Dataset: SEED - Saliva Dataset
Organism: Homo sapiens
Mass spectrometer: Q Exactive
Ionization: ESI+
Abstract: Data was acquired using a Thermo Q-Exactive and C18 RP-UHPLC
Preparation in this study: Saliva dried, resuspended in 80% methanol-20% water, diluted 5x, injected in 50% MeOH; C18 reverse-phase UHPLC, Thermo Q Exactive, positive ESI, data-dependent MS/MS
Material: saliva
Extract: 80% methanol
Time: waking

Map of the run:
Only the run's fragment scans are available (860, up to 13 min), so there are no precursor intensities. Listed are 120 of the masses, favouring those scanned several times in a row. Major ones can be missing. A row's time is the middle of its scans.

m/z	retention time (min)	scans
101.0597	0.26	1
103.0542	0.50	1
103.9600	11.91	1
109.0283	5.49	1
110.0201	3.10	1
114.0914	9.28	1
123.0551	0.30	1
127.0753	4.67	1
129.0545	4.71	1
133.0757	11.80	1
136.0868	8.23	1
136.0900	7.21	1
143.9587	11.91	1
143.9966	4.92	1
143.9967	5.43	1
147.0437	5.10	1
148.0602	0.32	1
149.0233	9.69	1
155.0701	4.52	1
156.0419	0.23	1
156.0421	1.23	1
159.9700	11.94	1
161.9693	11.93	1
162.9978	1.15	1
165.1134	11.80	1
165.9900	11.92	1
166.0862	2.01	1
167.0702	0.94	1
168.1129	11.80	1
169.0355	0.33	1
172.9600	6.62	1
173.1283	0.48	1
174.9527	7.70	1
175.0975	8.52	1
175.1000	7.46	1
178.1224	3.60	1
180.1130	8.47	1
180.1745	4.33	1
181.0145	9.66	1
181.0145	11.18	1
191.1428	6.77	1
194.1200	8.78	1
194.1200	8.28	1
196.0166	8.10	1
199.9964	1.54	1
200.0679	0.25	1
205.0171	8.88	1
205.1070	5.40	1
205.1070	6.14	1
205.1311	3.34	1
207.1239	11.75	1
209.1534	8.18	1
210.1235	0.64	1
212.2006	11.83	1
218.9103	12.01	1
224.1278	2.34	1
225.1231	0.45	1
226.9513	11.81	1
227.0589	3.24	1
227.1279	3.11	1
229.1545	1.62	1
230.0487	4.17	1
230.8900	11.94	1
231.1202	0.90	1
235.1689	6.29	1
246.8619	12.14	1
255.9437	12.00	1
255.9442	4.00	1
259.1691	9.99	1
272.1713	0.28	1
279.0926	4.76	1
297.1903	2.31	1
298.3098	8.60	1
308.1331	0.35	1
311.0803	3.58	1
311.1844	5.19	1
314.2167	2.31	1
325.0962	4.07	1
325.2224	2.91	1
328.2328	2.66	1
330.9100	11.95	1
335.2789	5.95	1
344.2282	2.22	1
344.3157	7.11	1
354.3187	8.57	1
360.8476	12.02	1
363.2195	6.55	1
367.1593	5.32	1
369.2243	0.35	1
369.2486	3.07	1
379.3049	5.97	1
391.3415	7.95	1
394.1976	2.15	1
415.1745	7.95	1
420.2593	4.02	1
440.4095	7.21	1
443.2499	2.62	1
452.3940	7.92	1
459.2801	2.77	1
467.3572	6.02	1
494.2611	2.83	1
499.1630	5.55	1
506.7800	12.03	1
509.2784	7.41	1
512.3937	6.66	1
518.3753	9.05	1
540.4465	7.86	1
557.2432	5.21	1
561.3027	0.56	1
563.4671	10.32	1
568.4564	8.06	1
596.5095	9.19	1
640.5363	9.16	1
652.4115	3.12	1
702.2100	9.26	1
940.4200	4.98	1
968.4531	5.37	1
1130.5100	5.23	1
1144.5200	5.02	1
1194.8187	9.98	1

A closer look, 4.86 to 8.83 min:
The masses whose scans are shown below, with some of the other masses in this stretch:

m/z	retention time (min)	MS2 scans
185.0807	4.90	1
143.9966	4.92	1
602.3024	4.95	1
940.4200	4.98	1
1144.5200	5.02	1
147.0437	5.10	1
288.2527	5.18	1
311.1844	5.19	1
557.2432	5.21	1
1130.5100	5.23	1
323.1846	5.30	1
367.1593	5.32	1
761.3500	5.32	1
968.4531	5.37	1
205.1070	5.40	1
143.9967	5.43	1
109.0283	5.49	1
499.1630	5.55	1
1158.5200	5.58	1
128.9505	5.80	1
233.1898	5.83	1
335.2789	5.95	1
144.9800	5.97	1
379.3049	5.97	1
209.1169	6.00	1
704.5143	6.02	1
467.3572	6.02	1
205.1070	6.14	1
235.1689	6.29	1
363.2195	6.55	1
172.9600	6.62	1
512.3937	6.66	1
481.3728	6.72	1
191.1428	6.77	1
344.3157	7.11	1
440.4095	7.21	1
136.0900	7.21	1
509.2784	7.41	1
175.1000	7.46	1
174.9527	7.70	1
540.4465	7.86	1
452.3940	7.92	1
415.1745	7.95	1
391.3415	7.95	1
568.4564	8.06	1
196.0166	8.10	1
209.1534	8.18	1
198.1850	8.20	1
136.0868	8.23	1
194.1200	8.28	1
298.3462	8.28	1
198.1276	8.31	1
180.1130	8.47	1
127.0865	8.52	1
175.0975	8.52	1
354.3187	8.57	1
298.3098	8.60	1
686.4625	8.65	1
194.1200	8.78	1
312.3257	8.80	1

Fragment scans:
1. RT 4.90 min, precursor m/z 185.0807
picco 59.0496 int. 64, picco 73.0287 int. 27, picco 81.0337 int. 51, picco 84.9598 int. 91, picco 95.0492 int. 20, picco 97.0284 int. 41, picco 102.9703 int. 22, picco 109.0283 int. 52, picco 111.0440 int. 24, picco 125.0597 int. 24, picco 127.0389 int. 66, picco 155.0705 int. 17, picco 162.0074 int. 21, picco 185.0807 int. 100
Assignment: The ion is C9H13O4+.
Peak formulas, by exact mass:
  185.0807 C9H13O4+ (precursor)
  155.0705 C8H11O3+ loss of CH2O
  127.0389 C6H7O3+ loss of C3H6O
  125.0597 C7H9O2+ loss of C2H4O2
  111.0440 C6H7O2+ loss of C3H6O2
  109.0283 C6H5O2+ loss of C3H8O2
  97.0284 C5H5O2+ loss of C4H8O2
  95.0492 C6H7O+ loss of C3H6O3
  81.0337 C5H5O+
  73.0287 C3H5O2+
  59.0496 C3H7O+

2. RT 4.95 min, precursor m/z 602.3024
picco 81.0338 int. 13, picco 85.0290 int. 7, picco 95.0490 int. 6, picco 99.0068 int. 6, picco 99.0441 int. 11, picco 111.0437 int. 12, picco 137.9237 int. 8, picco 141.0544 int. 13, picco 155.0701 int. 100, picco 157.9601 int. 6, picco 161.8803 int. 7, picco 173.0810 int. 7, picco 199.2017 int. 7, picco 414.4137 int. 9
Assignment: Likely formula C25H44O15 ([M+NH4]+, ion C25H48NO15+).
Peak formulas, by exact mass:
  173.0810 C8H13O4+
  155.0701 C8H11O3+
  141.0544 C7H9O3+
  111.0437 C6H7O2+
  99.0441 C5H7O2+
  99.0068 C4H3O3+
  95.0490 C6H7O+
  85.0290 C4H5O2+
  81.0338 C5H5O+

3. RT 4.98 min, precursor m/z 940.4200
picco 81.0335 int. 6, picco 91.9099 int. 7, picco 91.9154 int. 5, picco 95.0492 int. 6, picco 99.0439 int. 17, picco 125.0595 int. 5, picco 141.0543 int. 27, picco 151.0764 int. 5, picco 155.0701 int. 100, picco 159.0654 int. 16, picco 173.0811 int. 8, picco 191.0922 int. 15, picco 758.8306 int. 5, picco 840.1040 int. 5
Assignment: Low-mass fragments fit 159.0654 C7H11O4+, 155.0701 C8H11O3+, 141.0543 C7H9O3+, 125.0595 C7H9O2+, 99.0439 C5H7O2+, 95.0492 C6H7O+, 81.0335 C5H5O+.

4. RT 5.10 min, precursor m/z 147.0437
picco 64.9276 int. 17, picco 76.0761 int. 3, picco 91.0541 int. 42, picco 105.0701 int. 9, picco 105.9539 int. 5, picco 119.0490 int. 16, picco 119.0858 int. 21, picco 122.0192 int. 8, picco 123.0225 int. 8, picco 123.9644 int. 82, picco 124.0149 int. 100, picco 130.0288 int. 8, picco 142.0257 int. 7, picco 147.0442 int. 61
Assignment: The ion is C9H7O2+. Some main peaks are unassigned, so the spectrum may be mixed.

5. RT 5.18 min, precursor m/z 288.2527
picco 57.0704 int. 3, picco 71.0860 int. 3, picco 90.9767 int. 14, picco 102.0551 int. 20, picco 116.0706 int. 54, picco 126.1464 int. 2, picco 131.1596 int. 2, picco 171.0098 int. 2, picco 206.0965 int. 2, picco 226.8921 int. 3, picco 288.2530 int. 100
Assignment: Likely 2-(dodecylamino)-3-hydroxybutanoic acid, CCCCCCCCCCCCNC(C(=O)O)C(C)O or a close isomer (C16H33NO3, [M+H]+). Class: Carboxylic acids and derivatives.
Structure candidates for C16H33NO3 [M+H]+, most likely first:
  35% 2-(dodecylamino)-3-hydroxybutanoic acid, CCCCCCCCCCCCNC(C(=O)O)C(C)O
  6% 3-[2-hydroxydodecyl(methyl)amino]propanoic acid, CCCCCCCCCCC(O)CN(C)CCC(=O)O
  59% none of these
Peak formulas, by exact mass:
  288.2530 C16H34NO3+ (precursor)
  116.0706 C5H10NO2+
  102.0551 C4H8NO2+
  71.0860 C5H11+
  57.0704 C4H9+

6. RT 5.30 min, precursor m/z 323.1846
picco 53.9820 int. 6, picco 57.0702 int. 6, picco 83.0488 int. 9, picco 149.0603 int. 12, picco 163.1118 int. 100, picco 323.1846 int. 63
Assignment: Ion formula probably C18H27O5+.
Structure candidates for C18H26O5 [M+H]+, most likely first:
  10% CC=C(C)C(=O)OC1CCC2(C)CC(=O)CC2C1(C)OC(C)=O
  3% CCOC(=O)C(C(=O)OCC)C1CCC2(C)CCC(=O)C=C2C1
  87% none of these
Peak formulas, by exact mass:
  323.1846 C18H27O5+ (precursor)
  163.1118 C11H15O+
  149.0603 C9H9O2+
  83.0488 C5H7O+
  57.0702 C4H9+

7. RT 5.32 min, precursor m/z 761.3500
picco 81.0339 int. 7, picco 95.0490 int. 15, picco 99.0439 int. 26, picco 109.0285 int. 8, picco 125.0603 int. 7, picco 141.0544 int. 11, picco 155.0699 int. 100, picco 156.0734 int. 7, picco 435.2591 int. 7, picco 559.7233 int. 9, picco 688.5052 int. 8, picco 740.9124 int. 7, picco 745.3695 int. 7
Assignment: Low-mass fragments fit 141.0544 C7H9O3+, 125.0603 C7H9O2+, 109.0285 C6H5O2+, 99.0439 C5H7O2+, 95.0490 C6H7O+, 81.0339 C5H5O+.

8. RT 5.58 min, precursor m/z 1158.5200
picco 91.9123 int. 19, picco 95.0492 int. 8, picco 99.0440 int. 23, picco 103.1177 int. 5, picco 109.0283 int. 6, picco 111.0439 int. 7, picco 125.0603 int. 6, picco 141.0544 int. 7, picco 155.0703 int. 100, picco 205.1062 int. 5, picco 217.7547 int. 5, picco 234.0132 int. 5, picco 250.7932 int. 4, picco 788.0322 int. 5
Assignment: Low-mass fragments fit 155.0703 C8H11O3+, 141.0544 C7H9O3+, 125.0603 C7H9O2+, 111.0439 C6H7O2+, 109.0283 C6H5O2+, 99.0440 C5H7O2+, 95.0492 C6H7O+.

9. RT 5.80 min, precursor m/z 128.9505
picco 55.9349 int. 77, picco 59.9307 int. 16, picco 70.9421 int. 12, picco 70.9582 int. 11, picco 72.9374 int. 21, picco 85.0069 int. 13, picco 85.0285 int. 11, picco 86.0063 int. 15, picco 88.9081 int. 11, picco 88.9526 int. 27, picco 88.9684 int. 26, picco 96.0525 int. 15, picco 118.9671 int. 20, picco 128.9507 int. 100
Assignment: Reads as inorganic or metal-containing ion.

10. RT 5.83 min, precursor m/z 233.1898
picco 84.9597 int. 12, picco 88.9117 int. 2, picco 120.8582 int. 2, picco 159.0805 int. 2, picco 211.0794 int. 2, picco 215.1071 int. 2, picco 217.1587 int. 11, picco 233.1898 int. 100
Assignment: Ion formula probably C16H25O+.

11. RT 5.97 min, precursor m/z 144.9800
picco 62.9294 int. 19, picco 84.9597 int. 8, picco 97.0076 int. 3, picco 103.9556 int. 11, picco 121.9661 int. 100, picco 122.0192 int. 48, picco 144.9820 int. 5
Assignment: Reads as inorganic or metal-containing ion.

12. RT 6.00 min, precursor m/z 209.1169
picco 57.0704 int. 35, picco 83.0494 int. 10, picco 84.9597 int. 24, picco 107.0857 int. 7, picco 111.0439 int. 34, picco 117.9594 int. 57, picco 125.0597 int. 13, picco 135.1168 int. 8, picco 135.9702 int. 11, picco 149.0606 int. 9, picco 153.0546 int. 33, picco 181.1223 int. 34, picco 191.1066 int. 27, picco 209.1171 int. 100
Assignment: The ion is C12H17O3+.
Peak formulas, by exact mass:
  209.1171 C12H17O3+ (precursor)
  191.1066 C12H15O2+ loss of H2O
  181.1223 C11H17O2+ loss of CO
  153.0546 C8H9O3+ loss of C4H8
  149.0606 C9H9O2+ loss of C3H8O
  135.1168 C10H15+ loss of C2H2O3
  125.0597 C7H9O2+ loss of C5H8O
  111.0439 C6H7O2+ loss of C6H10O
  107.0857 C8H11+
  83.0494 C5H7O+
  57.0704 C4H9+

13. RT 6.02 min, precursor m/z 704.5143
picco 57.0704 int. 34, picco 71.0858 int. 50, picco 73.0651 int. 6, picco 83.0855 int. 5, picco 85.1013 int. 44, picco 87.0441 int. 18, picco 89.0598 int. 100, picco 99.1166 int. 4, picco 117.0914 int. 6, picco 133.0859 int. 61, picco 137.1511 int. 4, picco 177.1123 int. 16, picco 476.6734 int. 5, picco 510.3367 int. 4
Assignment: [M+NH4]+ of C34H70O13; a weak lead is CCCCCCCCCCOCCOCCOCCOCCOCCOCCOCCOCCOCCOCCOCCOCCO or something close to it. Class: Organooxygen compounds.
Peak formulas, by exact mass:
  177.1123 C8H17O4+
  133.0859 C6H13O3+
  117.0914 C6H13O2+
  99.1166 C7H15+
  89.0598 C4H9O2+
  87.0441 C4H7O2+
  85.1013 C6H13+
  83.0855 C6H11+
  73.0651 C4H9O+
  71.0858 C5H11+
  57.0704 C4H9+

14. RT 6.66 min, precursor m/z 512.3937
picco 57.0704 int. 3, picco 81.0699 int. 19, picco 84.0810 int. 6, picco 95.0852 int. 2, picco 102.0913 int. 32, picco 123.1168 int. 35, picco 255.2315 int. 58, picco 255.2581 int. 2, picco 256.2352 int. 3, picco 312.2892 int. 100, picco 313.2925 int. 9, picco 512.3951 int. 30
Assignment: Ion formula probably C29H54NO6+.
Peak formulas, by exact mass:
  512.3951 C29H54NO6+ (precursor)
  312.2892 C19H38NO2+
  255.2315 C16H31O2+
  123.1168 C9H15+
  102.0913 C5H12NO+
  84.0810 C5H10N+
  81.0699 C6H9+

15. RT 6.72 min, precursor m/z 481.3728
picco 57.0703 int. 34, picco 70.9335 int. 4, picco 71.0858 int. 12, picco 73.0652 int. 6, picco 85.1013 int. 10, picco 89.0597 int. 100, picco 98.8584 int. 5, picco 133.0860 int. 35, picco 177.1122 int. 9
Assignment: The ion is C25H53O8+.
Peak formulas, by exact mass:
  177.1122 C8H17O4+
  133.0860 C6H13O3+
  89.0597 C4H9O2+
  85.1013 C6H13+
  73.0652 C4H9O+
  71.0858 C5H11+
  57.0703 C4H9+

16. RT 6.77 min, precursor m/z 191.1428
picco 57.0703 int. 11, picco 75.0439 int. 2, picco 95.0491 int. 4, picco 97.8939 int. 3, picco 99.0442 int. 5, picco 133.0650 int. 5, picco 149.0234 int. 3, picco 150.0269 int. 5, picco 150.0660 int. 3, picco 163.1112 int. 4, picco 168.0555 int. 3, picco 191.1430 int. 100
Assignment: Likely formula C13H18O ([M+H]+, ion C13H19O+).
Peak formulas, by exact mass:
  191.1430 C13H19O+ (precursor)
  163.1112 C11H15O+ loss of C2H4
  133.0650 C9H9O+ loss of C4H10
  95.0491 C6H7O+ loss of C7H12
  57.0703 C4H9+

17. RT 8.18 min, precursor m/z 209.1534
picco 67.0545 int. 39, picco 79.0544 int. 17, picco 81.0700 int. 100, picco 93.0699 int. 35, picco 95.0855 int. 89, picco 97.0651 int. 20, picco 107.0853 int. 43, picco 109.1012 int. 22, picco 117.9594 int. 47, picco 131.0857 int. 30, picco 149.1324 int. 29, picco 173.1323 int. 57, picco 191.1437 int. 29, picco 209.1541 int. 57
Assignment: The ion is C13H21O2+.
Peak formulas, by exact mass:
  209.1541 C13H21O2+ (precursor)
  191.1437 C13H19O+ loss of H2O
  173.1323 C13H17+ loss of 2 H2O
  149.1324 C11H17+ loss of C2H4O2
  131.0857 C10H11+
  109.1012 C8H13+
  107.0853 C8H11+
  97.0651 C6H9O+
  95.0855 C7H11+
  93.0699 C7H9+
  81.0700 C6H9+
  79.0544 C6H7+
  67.0545 C5H7+

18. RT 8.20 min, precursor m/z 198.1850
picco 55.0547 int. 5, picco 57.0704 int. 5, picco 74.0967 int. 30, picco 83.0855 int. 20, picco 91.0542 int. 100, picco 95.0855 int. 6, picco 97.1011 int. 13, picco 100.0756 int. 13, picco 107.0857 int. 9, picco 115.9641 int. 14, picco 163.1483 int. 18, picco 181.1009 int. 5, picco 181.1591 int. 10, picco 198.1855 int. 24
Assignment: The ion is C12H24NO+.
Peak formulas, by exact mass:
  198.1855 C12H24NO+ (precursor)
  181.1591 C12H21O+ loss of NH3
  163.1483 C12H19+ loss of H2O + NH3
  107.0857 C8H11+
  100.0756 C5H10NO+ loss of C7H14
  97.1011 C7H13+
  95.0855 C7H11+
  91.0542 C7H7+
  83.0855 C6H11+
  74.0967 C4H12N+
  57.0704 C4H9+
  55.0547 C4H7+

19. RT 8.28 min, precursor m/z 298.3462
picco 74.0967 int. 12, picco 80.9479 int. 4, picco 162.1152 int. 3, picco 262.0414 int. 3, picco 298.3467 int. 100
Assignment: The ion is C20H44N+. Class: Organonitrogen compounds.
Peak formulas, by exact mass:
  298.3467 C20H44N+ (precursor)
  74.0967 C4H12N+

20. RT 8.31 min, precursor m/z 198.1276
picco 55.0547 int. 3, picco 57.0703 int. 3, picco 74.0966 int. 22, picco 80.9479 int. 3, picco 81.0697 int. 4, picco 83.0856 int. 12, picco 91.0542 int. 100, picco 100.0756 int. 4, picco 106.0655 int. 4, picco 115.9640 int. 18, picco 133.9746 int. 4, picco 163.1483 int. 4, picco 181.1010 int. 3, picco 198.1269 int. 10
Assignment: The ion is C14H16N+.
Peak formulas, by exact mass:
  198.1269 C14H16N+ (precursor)
  106.0655 C7H8N+ loss of C7H8
  91.0542 C7H7+
  83.0856 C6H11+

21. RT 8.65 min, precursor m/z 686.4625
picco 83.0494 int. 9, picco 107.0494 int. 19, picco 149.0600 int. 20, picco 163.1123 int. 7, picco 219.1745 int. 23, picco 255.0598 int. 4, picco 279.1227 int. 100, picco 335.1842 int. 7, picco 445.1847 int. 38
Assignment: Likely formula C40H60O8 ([M+NH4]+, ion C40H64NO8+). Class: Benzene and substituted derivatives.
Structure candidates for C40H60O8 [M+NH4]+, most likely first:
  19% CC(C)(C)c1cc(CCC(=O)OCC2(COC(=O)CCc3cc(C(C)(C)C)c(O)c(C(C)(C)C)c3)COCOC2)cc(C(C)(C)C)c1O (in silico)
  5% CC(COC=O)(COC(=O)CCc1cc(C(C)(C)C)c(O)c(C(C)(C)C)c1)COC(=O)CCc1cc(C(C)(C)C)c(O)c(C(C)(C)C)c1
  76% none of these
Peak formulas, by exact mass:
  445.1847 C24H29O8+
  335.1842 C19H27O5+
  279.1227 C15H19O5+
  219.1745 C15H23O+
  163.1123 C11H15O+
  149.0600 C9H9O2+
  107.0494 C7H7O+
  83.0494 C5H7O+

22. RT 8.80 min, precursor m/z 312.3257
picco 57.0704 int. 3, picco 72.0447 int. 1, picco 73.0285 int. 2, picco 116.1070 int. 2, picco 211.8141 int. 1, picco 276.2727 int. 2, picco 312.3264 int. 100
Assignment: The ion is C20H42NO+.
Peak formulas, by exact mass:
  312.3264 C20H42NO+ (precursor)
  116.1070 C6H14NO+
  72.0447 C3H6NO+
  57.0704 C4H9+

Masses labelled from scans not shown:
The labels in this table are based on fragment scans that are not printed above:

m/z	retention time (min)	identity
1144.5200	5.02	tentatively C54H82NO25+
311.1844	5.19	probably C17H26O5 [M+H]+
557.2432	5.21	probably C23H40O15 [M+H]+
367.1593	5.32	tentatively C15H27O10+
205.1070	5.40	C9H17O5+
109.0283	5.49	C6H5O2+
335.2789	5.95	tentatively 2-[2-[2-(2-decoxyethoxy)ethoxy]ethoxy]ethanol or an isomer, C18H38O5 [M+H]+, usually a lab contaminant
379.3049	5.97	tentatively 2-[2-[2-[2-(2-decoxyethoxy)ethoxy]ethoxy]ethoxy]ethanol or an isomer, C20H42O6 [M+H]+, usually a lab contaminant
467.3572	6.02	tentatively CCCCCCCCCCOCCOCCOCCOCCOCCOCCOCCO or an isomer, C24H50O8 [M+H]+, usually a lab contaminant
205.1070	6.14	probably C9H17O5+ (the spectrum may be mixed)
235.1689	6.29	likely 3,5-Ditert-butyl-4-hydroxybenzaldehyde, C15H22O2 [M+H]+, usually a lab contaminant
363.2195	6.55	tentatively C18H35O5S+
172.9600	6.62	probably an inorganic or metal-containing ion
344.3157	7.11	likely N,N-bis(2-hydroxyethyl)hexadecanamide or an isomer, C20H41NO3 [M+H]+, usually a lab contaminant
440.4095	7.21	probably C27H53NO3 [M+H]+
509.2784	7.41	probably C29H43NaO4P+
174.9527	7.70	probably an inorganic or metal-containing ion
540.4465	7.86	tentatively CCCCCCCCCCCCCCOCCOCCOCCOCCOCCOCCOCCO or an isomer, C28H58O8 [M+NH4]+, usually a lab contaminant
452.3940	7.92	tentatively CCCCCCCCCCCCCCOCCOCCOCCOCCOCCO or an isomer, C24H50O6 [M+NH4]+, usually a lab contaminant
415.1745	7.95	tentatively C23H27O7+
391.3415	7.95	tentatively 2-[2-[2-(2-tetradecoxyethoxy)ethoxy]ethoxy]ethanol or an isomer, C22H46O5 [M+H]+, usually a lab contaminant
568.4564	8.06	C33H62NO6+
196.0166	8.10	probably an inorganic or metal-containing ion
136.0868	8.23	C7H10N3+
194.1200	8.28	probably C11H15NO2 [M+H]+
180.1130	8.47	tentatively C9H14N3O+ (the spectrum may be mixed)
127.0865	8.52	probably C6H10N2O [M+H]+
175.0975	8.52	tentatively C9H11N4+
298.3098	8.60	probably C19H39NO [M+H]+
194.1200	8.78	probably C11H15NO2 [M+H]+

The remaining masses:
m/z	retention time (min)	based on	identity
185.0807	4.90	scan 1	C9H13O4+
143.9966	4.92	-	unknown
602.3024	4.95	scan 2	probably C25H44O15 [M+NH4]+
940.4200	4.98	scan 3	unknown
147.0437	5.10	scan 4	probably C9H7O2+ (the spectrum may be mixed)
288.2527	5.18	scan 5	likely 2-(dodecylamino)-3-hydroxybutanoic acid or an isomer, C16H33NO3 [M+H]+
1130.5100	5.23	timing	probably [2M+NH4]+ of the molecule that gives 557.2432 (C23H40O15)
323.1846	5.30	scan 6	tentatively C18H27O5+
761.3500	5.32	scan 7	unknown
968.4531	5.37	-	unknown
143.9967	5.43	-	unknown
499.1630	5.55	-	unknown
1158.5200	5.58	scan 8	unknown
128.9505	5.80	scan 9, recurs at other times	probably an inorganic or metal-containing ion (perhaps background, or a peak's tail)
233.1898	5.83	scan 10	tentatively C16H25O+
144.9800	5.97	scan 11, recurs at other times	probably an inorganic or metal-containing ion (perhaps background, or a peak's tail)
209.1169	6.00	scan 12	C12H17O3+
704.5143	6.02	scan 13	tentatively CCCCCCCCCCOCCOCCOCCOCCOCCOCCOCCOCCOCCOCCOCCOCCO or an isomer, C34H70O13 [M+NH4]+, usually a lab contaminant
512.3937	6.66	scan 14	tentatively C29H54NO6+
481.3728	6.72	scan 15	C25H53O8+
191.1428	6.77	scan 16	probably C13H18O [M+H]+
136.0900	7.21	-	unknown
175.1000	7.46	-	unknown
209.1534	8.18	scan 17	C13H21O2+
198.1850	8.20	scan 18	C12H24NO+
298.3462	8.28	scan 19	C20H44N+
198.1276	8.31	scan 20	C14H16N+
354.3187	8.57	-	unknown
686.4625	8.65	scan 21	probably C40H60O8 [M+NH4]+
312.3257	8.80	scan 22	C20H42NO+

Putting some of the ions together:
- At 5.21 min, 2 masses probably come from one molecule, C23H40O15: 557.2432 [M+H]+ and 1130.5100 [2M+NH4]+.